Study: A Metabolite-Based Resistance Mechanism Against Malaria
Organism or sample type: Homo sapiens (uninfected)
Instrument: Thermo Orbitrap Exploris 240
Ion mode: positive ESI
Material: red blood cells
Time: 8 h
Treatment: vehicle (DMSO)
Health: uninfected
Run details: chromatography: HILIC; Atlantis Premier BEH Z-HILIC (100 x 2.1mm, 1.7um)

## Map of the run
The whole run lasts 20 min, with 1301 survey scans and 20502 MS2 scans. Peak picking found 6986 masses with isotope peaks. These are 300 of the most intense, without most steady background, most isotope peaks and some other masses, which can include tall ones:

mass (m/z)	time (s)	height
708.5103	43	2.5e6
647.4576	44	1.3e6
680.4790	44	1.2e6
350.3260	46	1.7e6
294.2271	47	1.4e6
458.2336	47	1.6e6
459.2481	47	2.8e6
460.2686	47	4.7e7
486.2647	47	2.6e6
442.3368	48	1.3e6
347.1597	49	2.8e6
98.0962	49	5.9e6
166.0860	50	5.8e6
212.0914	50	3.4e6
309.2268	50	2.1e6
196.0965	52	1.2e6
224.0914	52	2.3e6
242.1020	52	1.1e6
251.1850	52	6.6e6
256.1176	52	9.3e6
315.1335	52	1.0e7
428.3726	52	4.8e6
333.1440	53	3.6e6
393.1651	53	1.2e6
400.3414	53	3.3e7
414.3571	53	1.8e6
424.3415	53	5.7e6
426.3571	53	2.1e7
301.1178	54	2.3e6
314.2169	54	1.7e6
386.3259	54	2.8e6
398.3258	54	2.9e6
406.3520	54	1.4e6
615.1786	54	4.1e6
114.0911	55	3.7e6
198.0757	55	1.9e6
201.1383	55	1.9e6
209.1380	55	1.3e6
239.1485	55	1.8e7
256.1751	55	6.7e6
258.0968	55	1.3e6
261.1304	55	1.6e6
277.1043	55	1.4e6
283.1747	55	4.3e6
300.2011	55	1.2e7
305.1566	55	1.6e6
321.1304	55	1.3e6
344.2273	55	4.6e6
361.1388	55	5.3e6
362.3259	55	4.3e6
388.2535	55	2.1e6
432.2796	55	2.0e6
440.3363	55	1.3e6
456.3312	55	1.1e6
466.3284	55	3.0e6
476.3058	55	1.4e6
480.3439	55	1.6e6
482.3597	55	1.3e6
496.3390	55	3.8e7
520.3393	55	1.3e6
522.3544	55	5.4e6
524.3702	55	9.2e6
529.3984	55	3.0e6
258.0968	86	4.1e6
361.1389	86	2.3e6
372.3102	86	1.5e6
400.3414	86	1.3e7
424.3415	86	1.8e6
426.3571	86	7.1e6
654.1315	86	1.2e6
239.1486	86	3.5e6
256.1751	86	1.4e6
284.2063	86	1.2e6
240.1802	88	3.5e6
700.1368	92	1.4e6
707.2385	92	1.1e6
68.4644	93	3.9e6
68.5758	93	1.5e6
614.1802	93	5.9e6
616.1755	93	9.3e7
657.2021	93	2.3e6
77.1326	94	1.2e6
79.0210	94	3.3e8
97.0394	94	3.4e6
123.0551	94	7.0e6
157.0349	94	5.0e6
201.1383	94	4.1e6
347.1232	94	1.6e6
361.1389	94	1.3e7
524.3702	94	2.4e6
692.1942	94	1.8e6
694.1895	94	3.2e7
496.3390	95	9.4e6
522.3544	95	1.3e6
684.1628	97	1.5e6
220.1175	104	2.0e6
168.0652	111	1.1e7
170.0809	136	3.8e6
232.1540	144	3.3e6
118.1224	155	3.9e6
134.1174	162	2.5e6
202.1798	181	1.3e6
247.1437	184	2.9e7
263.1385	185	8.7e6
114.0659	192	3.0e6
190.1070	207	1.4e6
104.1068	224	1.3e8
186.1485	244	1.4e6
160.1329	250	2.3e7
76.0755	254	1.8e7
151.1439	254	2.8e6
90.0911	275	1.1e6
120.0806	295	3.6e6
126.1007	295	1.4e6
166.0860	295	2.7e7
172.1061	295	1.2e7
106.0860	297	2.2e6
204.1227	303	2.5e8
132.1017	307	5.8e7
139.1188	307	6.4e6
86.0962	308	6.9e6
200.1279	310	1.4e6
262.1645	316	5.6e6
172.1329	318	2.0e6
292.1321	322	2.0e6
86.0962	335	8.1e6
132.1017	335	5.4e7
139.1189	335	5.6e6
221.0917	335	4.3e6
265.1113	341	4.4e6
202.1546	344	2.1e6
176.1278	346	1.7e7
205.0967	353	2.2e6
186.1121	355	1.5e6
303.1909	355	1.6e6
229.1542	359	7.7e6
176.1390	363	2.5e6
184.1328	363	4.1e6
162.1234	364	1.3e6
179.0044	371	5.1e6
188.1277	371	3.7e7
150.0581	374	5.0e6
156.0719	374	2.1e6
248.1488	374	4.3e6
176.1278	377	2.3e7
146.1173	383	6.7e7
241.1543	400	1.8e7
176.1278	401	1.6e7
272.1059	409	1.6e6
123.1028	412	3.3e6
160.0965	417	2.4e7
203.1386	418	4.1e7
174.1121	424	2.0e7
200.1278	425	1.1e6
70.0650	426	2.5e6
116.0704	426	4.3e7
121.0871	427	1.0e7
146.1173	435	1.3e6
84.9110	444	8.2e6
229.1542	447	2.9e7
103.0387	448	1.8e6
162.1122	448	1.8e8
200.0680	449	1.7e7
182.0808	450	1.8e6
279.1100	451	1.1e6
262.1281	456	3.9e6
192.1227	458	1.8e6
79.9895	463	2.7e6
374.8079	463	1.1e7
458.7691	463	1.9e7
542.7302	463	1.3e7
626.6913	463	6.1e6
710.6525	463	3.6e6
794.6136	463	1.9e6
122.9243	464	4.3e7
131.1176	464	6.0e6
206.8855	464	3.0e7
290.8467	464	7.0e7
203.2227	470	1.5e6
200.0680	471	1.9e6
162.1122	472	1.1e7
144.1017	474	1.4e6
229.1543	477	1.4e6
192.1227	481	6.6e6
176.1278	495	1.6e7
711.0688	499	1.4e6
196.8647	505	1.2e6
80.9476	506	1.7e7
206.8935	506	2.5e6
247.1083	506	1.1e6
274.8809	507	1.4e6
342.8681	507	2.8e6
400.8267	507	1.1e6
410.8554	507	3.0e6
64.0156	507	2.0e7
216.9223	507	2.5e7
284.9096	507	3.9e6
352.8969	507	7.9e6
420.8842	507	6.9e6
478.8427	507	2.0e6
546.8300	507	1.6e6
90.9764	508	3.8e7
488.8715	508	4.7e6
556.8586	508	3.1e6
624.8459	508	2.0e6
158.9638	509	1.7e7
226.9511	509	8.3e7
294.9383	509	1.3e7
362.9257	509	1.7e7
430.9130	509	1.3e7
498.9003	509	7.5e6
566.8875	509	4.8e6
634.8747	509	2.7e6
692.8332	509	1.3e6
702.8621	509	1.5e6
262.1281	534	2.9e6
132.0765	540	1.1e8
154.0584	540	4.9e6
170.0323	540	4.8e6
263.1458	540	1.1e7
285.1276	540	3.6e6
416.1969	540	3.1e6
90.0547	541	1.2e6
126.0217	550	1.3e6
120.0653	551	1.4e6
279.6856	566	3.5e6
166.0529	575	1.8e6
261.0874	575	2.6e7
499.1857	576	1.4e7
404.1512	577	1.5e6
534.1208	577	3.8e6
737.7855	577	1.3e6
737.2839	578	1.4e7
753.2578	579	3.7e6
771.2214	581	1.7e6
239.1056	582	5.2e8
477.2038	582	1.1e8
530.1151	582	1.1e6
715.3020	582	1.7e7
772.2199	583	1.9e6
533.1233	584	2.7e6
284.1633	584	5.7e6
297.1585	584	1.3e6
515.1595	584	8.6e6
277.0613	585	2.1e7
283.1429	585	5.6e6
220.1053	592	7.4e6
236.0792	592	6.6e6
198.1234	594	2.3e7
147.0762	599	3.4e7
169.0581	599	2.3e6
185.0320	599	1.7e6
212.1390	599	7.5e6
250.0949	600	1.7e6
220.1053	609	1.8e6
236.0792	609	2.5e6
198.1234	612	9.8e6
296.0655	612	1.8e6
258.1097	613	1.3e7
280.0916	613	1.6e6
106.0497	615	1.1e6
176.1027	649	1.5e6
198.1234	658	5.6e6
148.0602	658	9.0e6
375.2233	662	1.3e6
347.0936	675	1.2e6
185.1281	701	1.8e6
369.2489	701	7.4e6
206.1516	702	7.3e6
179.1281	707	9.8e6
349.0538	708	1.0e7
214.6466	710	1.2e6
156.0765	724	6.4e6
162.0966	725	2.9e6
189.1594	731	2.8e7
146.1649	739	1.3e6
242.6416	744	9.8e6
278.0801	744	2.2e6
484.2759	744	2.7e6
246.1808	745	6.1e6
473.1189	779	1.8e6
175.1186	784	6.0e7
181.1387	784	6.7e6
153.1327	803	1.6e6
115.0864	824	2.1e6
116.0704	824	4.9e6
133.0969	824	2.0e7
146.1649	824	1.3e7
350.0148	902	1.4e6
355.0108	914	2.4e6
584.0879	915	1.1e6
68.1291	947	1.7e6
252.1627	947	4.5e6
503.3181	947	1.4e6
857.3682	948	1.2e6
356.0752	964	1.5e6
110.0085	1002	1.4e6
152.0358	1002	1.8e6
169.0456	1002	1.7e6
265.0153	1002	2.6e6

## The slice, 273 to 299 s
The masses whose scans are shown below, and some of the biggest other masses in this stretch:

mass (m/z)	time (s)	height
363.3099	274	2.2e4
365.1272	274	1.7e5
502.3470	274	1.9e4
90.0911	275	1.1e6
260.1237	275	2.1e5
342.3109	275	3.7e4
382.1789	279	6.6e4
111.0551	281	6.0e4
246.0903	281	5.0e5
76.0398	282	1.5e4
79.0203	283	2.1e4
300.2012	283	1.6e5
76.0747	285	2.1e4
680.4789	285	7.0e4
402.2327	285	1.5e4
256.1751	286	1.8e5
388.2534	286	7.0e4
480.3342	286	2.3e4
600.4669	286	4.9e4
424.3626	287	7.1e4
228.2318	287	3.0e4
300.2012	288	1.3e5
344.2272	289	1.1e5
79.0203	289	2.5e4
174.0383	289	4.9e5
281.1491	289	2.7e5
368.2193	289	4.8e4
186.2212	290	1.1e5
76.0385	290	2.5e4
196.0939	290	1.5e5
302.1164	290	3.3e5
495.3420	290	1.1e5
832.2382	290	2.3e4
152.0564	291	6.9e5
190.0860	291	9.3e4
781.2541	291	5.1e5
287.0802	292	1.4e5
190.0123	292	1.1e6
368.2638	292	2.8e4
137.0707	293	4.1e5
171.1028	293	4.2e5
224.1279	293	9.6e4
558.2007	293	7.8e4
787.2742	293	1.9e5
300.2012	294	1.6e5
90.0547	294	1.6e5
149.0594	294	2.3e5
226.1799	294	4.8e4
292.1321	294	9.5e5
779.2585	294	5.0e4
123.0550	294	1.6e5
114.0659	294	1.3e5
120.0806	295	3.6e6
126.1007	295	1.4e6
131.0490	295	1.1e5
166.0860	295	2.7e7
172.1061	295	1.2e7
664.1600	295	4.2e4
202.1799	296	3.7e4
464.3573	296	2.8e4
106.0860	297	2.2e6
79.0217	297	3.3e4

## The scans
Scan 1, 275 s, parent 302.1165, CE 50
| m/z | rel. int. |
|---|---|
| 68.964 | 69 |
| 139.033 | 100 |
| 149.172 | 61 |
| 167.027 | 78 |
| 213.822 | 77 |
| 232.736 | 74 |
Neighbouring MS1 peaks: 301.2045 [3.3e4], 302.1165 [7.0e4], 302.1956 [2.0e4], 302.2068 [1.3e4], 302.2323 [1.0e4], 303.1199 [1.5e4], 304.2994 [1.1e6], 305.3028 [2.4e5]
Tentative composition C12H20N3O4S+. This scan alone may not settle the call. Some main peaks are unassigned, so the spectrum may be mixed.

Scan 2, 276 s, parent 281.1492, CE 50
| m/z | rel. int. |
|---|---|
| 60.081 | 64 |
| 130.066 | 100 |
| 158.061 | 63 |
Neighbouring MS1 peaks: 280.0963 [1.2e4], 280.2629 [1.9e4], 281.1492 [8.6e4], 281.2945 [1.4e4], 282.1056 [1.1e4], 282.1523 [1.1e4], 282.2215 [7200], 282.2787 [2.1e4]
Tentative composition C14H21N2O4+. This ion alone may not settle the call.
Fragment ions: 130.066 C9H8N+; 60.081 C3H10N+

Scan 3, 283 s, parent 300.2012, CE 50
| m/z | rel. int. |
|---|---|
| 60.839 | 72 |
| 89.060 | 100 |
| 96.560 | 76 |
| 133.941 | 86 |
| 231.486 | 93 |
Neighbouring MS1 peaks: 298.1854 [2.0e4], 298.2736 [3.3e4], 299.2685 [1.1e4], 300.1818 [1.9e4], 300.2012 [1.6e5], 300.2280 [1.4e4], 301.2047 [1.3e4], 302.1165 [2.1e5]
Tentative composition C12H30NO7+. This scan alone may not settle the call. Some main peaks are unassigned, so the spectrum may be mixed.

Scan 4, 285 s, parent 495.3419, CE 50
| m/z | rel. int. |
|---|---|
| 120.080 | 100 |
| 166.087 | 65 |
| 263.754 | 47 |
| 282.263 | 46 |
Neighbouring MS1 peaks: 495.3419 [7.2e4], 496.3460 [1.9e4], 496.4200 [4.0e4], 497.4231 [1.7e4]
Tentative composition C27H47N2O6+.
Fragment ions: 166.087 C9H12NO2+; 120.080 C8H10N+

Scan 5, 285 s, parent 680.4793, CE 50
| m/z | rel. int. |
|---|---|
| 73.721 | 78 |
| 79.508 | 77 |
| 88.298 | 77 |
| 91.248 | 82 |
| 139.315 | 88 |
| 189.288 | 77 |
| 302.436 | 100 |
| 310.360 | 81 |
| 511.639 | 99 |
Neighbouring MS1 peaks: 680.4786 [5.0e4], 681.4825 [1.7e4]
Tentative composition C42H67NO4P+. This ion alone may not settle the call. Some main peaks are unassigned, so the spectrum may be mixed.

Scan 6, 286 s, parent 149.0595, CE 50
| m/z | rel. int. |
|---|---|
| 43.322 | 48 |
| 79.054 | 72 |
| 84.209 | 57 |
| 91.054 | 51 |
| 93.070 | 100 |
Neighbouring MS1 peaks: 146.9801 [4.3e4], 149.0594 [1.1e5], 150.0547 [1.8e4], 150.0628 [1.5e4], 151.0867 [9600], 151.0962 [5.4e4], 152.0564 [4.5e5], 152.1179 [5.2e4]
Likely formula C9H8O2 ([M+H]+, ion C9H9O2+).
Fragment ions: 93.070 C7H9+ (loss of C2O2); 91.054 C7H7+ (loss of C2H2O2); 79.054 C6H7+ (loss of C3H2O2)
Candidates for C9H8O2 [M+H]+, with the chance of each: 3a,7a-dihydro-1-benzofuran-5-carbaldehyde, O=CC1=CC2C=COC2C=C1, p=0.07; 4-methyl-3H-1-benzofuran-2-one, Cc1cccc2c1CC(=O)O2, p=0.03; none of these, p=0.90

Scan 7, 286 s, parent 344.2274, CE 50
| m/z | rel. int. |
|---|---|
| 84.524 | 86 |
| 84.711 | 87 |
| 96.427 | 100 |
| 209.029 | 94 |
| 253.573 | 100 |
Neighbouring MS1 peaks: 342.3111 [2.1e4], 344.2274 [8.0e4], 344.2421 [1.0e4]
Tentative composition C14H34NO8+. This scan alone may not settle the call. Some main peaks are unassigned, so the spectrum may be mixed.

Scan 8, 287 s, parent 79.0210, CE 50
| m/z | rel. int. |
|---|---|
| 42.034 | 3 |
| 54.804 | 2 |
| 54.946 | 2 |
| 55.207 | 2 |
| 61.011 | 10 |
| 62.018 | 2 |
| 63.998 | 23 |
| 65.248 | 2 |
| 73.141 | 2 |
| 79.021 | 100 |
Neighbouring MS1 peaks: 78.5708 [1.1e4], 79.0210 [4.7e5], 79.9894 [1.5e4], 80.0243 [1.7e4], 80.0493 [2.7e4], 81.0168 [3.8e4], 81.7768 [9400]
[M+H]+ of C2H6OS, probably Dimethyl sulfoxide, C[S+](C)[O-].
Fragment ions: 79.021 C2H7OS+ (precursor); 61.011 C2H5S+ (loss of H2O)
Candidates for C2H6OS [M+H]+, with the chance of each: Dimethyl sulfoxide, C[S+](C)[O-], p=0.90; none of these, p=0.10

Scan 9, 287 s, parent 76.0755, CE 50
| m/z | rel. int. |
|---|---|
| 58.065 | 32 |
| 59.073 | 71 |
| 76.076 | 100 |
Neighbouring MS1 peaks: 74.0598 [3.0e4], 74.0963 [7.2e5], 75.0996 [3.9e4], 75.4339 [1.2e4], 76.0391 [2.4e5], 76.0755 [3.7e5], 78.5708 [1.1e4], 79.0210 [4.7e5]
C3H9NO, seen as [M+H]+; assigned to Trimethylamine N-oxide, C[N+](C)(C)[O-].
Fragment ions: 76.076 C3H10NO+ (precursor); 58.065 C3H8N+ (loss of H2O)
Candidates for C3H9NO [M+H]+, with the chance of each: Trimethylamine N-oxide, C[N+](C)(C)[O-], p=0.90; none of these, p=0.10

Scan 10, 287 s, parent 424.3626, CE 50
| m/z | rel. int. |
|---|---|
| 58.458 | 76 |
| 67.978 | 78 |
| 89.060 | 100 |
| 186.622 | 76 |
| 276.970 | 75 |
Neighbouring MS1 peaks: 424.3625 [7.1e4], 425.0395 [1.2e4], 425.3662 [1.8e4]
[M+NH4]+ of C22H46O6; a weak lead is Laureth-5, CCCCCCCCCCCCOCCOCCOCCOCCOCCO or something close to it. Some main peaks are unassigned, so the spectrum may be mixed.

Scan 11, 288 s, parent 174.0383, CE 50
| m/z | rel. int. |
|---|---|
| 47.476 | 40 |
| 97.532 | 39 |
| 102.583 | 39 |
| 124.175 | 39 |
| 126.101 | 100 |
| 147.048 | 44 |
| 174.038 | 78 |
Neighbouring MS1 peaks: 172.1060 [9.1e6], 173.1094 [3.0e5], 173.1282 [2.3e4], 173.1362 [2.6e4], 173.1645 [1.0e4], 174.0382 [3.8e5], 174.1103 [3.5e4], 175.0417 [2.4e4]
Composition C5H5N5NaO+; not identified further. This ion alone may not settle the call. Some main peaks are unassigned, so the spectrum may be mixed.

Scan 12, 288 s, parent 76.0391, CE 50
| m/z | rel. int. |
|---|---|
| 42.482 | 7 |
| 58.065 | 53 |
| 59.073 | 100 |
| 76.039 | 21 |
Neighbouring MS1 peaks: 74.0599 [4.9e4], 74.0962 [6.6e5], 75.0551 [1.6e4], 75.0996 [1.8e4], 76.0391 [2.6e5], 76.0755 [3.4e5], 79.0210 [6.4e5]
Composition C2H6NO2+; not identified further. The spectrum may be mixed.

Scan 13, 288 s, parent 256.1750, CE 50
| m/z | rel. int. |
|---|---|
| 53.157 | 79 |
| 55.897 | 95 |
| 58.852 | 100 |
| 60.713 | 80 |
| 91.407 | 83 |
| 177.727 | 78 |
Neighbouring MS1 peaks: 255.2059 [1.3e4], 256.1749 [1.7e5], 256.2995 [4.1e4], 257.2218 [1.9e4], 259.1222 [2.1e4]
Tentative composition C10H26NO6+. This scan alone may not settle the call. Some main peaks are unassigned, so the spectrum may be mixed.

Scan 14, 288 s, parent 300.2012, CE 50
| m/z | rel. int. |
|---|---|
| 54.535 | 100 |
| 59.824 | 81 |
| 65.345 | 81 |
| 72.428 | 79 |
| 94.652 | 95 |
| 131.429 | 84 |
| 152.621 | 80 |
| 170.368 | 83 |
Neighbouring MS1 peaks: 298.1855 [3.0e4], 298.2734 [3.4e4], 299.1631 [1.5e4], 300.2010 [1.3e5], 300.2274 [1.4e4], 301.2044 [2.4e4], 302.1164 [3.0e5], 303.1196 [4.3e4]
Tentative composition C12H30NO7+. This scan alone may not settle the call. Some main peaks are unassigned, so the spectrum may be mixed.

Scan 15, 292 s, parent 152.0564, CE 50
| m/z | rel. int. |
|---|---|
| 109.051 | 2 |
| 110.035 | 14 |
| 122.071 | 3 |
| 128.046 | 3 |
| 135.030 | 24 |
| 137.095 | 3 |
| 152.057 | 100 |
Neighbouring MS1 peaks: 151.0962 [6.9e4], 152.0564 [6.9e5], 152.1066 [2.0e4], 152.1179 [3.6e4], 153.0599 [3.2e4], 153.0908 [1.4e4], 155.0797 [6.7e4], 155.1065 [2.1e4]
Elutes with scan 11, and the two masses fit one molecule, C5H5N5O, as [M+Na]+ there and [M+H]+ here. The ion is then C5H6N5O+.
Fragment ions: 152.057 C5H6N5O+ (precursor); 135.030 C5H3N4O+ (loss of NH3); 110.035 C4H4N3O+ (loss of CH2N2); 109.051 C4H5N4+ (loss of HNCO)

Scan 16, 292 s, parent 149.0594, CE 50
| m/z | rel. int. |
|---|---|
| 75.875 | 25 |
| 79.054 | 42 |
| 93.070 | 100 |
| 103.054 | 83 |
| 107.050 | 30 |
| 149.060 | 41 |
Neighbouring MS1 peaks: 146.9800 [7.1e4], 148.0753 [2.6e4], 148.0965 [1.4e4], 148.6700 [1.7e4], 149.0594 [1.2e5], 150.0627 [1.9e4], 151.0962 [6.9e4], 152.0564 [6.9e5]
Composition C9H9O2+; not identified further.
Fragment ions: 149.060 C9H9O2+ (precursor); 107.050 C7H7O+ (loss of C2H2O); 103.054 C8H7+ (loss of CH2O2); 93.070 C7H9+ (loss of C2O2); 79.054 C6H7+ (loss of C3H2O2)

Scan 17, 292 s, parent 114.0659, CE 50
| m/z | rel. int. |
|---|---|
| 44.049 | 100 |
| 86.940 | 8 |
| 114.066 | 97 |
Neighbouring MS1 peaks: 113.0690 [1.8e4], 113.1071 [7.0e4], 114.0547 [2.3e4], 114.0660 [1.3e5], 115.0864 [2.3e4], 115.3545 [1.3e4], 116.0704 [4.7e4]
Tentatively Creatinine, CN1CC(=O)NC1=N (C4H7N3O, [M+H]+). This scan alone may not settle the call.
Fragment ions: 114.066 C4H8N3O+ (precursor); 44.049 C2H6N+ (loss of C2H2N2O)
Candidates for C4H7N3O [M+H]+, with the chance of each: Creatinine, CN1CC(=O)NC1=N, p=0.66; none of these, p=0.34

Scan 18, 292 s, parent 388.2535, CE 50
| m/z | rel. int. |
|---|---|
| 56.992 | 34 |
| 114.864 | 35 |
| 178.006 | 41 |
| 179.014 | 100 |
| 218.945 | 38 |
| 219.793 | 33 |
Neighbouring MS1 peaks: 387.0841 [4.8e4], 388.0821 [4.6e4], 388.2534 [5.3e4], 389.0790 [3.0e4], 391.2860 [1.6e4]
Tentative composition C16H38NO9+. This scan alone may not settle the call.

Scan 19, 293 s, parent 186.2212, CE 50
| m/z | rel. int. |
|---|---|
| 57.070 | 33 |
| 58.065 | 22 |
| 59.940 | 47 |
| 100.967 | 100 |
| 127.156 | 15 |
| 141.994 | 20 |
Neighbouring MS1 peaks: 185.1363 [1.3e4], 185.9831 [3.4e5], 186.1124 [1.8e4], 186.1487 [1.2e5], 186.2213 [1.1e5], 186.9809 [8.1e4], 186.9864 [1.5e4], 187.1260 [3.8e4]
Tentative composition C12H28N+. Some main peaks are unassigned, so the spectrum may be mixed. The spectrum may be mixed.

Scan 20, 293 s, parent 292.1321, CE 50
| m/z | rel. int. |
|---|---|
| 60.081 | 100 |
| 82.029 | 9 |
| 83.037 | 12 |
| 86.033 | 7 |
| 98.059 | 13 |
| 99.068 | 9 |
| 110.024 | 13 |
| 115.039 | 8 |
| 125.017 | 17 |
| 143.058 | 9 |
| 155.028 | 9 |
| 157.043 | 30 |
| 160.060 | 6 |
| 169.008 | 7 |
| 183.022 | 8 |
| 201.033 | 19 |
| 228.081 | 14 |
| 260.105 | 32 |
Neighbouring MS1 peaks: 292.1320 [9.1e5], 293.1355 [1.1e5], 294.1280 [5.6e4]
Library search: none. Formula: undetermined. Losses from the precursor: CH4O to 260.105.

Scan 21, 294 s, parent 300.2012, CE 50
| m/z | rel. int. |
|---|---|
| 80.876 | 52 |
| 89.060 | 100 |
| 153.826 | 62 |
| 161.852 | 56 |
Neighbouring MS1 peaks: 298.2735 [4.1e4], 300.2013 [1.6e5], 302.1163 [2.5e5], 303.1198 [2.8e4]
Tentative composition C12H30NO7+. This ion alone may not settle the call. Some main peaks are unassigned, so the spectrum may be mixed.

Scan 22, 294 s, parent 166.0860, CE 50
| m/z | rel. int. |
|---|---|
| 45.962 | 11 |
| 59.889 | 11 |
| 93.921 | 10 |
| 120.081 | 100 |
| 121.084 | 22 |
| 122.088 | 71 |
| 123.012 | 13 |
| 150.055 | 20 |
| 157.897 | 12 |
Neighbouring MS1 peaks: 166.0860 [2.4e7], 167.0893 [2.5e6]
[M+H]+ of C9H11NO2, probably Phenylalanine, NC(Cc1ccccc1)C(=O)O. Some main peaks are unassigned, so the spectrum may be mixed.

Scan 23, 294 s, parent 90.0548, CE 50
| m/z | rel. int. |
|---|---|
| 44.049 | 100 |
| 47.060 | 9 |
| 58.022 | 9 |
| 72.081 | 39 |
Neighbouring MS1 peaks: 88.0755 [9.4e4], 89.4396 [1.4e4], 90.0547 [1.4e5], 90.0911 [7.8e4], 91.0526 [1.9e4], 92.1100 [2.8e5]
Likely formula C3H7NO2 ([M+H]+, ion C3H8NO2+). This scan alone may not settle the call.
Fragment ions: 44.049 C2H6N+ (loss of CH2O2)

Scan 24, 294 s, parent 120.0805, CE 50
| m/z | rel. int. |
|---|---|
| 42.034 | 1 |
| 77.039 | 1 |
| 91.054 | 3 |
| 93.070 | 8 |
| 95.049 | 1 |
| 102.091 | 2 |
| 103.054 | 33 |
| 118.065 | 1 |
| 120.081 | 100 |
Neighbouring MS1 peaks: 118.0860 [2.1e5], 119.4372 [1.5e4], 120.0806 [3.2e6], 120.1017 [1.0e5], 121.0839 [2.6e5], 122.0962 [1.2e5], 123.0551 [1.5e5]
Comes out with scan 22, whose fragments include this mass, so it may be a piece formed before the scan. From this scan alone: Composition C8H10N+; not identified further. May be an in-source fragment.
Fragment ions: 120.081 C8H10N+ (precursor); 103.054 C8H7+ (loss of NH3); 93.070 C7H9+ (loss of HCN); 91.054 C7H7+ (loss of CH3N)

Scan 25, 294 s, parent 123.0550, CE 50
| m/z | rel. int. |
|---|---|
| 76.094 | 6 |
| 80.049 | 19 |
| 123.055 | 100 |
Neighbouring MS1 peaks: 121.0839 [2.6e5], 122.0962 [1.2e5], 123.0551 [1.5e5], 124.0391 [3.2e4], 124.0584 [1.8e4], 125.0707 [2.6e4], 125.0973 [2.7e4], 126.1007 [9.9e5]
Likely formula C6H6N2O ([M+H]+, ion C6H7N2O+). This scan alone may not settle the call.
Fragment ions: 123.055 C6H7N2O+ (precursor); 80.049 C5H6N+ (loss of HNCO)
Candidates for C6H6N2O [M+H]+, with the chance of each: Nicotinamide, NC(=O)c1cccnc1, p=0.39; Isonicotinamide, NC(=O)c1ccncc1, p=0.08; 4H-pyrrolo[1,2-e][1,2,5]oxadiazine, C1=NOc2cccn2C1, p=0.04; none of these, p=0.49

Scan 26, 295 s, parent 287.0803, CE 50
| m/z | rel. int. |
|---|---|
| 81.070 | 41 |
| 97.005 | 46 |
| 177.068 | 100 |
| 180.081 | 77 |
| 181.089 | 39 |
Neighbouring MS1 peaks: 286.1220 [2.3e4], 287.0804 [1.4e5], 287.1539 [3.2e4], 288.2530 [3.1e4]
Likely formula C9H20O6P2 ([M+H]+, ion C9H21O6P2+).
Fragment ions: 177.068 C7H14O3P+; 97.005 CH6O3P+; 81.070 C6H9+
Candidates for C9H20O6P2 [M+H]+, with the chance of each: CCC1(COP(C)(=O)OC)COP(C)(=O)OC1, p=0.38; none of these, p=0.62

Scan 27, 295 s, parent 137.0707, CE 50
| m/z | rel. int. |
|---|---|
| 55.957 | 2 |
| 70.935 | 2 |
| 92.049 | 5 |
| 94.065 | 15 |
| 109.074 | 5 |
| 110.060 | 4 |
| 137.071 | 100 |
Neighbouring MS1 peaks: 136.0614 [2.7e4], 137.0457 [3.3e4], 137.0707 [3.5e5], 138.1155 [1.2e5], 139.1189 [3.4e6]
Composition C7H9N2O+; not identified further.
Fragment ions: 137.071 C7H9N2O+ (precursor); 110.060 C6H8NO+ (loss of HCN); 94.065 C6H8N+ (loss of HNCO); 92.049 C6H6N+ (loss of CH3NO)

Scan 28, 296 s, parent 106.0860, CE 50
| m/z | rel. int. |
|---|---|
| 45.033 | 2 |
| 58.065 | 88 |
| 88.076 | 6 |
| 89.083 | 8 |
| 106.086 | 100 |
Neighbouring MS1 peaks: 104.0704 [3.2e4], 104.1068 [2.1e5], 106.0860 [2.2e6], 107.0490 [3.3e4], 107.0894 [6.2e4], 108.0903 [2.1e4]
Likely formula C4H11NO2 ([M+H]+, ion C4H12NO2+).
Fragment ions: 106.086 C4H12NO2+ (precursor); 88.076 C4H10NO+ (loss of H2O); 58.065 C3H8N+ (loss of CH4O2)
Candidates for C4H11NO2 [M+H]+, with the chance of each: 2-hydroxy-N,N-dimethylethanamine oxide, C[N+](C)([O-])CCO, p=0.49; none of these, p=0.51

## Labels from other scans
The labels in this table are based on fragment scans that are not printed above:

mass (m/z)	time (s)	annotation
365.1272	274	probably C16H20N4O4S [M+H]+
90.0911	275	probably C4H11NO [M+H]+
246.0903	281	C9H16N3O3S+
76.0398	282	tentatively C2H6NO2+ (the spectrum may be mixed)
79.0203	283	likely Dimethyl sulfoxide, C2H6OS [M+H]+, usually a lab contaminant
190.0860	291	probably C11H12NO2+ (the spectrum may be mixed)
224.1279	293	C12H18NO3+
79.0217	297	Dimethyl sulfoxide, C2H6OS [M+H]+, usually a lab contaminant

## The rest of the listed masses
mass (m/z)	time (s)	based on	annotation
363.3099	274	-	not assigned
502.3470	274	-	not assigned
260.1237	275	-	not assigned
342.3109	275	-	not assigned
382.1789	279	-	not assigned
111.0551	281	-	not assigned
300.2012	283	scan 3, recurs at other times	tentatively C12H30NO7+ (the spectrum may be mixed) (perhaps background, or a peak's tail)
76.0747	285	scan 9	Trimethylamine N-oxide, C3H9NO [M+H]+
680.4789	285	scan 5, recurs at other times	tentatively C42H67NO4P+ (the spectrum may be mixed) (perhaps background, or a peak's tail)
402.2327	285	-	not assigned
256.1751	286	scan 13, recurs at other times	tentatively C10H26NO6+ (the spectrum may be mixed) (perhaps background, or a peak's tail)
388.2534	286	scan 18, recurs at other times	tentatively C16H38NO9+ (perhaps background, or a peak's tail)
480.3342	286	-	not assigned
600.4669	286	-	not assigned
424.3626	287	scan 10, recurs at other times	tentatively Laureth-5 or an isomer, C22H46O6 [M+NH4]+ (the spectrum may be mixed), usually a lab contaminant (perhaps background, or a peak's tail)
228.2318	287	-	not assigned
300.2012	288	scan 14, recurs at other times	tentatively C12H30NO7+ (the spectrum may be mixed) (perhaps background, or a peak's tail)
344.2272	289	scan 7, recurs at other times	tentatively C14H34NO8+ (the spectrum may be mixed) (perhaps background, or a peak's tail)
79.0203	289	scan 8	likely Dimethyl sulfoxide, C2H6OS [M+H]+, usually a lab contaminant
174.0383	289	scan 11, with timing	probably [M+Na]+ of the molecule that gives 152.0564 (C5H5N5O)
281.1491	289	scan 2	tentatively C14H21N2O4+
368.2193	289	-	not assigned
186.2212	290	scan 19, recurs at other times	tentatively C12H28N+ (the spectrum may be mixed) (perhaps background, or a peak's tail)
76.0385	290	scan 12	probably C2H6NO2+ (the spectrum may be mixed)
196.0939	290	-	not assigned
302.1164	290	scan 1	tentatively C12H20N3O4S+ (the spectrum may be mixed)
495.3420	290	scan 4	tentatively C27H47N2O6+
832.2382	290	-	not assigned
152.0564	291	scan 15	C5H6N5O+, which with 174.0383 and 190.0123 fits [M+H]+ of C5H5N5O
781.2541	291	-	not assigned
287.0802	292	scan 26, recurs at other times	probably C9H20O6P2 [M+H]+ (perhaps background, or a peak's tail)
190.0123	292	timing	probably [M+K]+ of the molecule that gives 152.0564 (C5H5N5O)
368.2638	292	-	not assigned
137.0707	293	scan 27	C7H9N2O+
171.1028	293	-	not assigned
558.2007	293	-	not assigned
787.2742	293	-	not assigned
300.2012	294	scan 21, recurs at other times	tentatively C12H30NO7+ (the spectrum may be mixed) (perhaps background, or a peak's tail)
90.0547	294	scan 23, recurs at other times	probably C3H7NO2 [M+H]+ (perhaps background, or a peak's tail)
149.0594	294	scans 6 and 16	probably C9H8O2 [M+H]+
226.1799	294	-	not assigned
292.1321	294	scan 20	not assigned
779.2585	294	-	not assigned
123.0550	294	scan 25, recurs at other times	probably C6H6N2O [M+H]+ (perhaps background, or a peak's tail)
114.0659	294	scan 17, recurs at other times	tentatively Creatinine, C4H7N3O [M+H]+ (perhaps background, or a peak's tail)
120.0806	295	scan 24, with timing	C8H10N+, probably an in-source fragment of the molecule that gives 166.0860 (likely Phenylalanine)
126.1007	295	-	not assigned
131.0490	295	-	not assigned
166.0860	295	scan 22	likely Phenylalanine, C9H11NO2 [M+H]+ (the spectrum may be mixed)
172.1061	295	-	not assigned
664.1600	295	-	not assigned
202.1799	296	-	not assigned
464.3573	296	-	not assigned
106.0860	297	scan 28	probably C4H11NO2 [M+H]+

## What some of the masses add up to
- At 291 s, 3 masses probably come from one molecule, C5H5N5O: 152.0564 [M+H]+, 174.0383 [M+Na]+ and 190.0123 [M+K]+.
- At 295 s, 2 masses probably come from one molecule, likely Phenylalanine (C9H11NO2): 166.0860 [M+H]+ and 120.0806 fragment.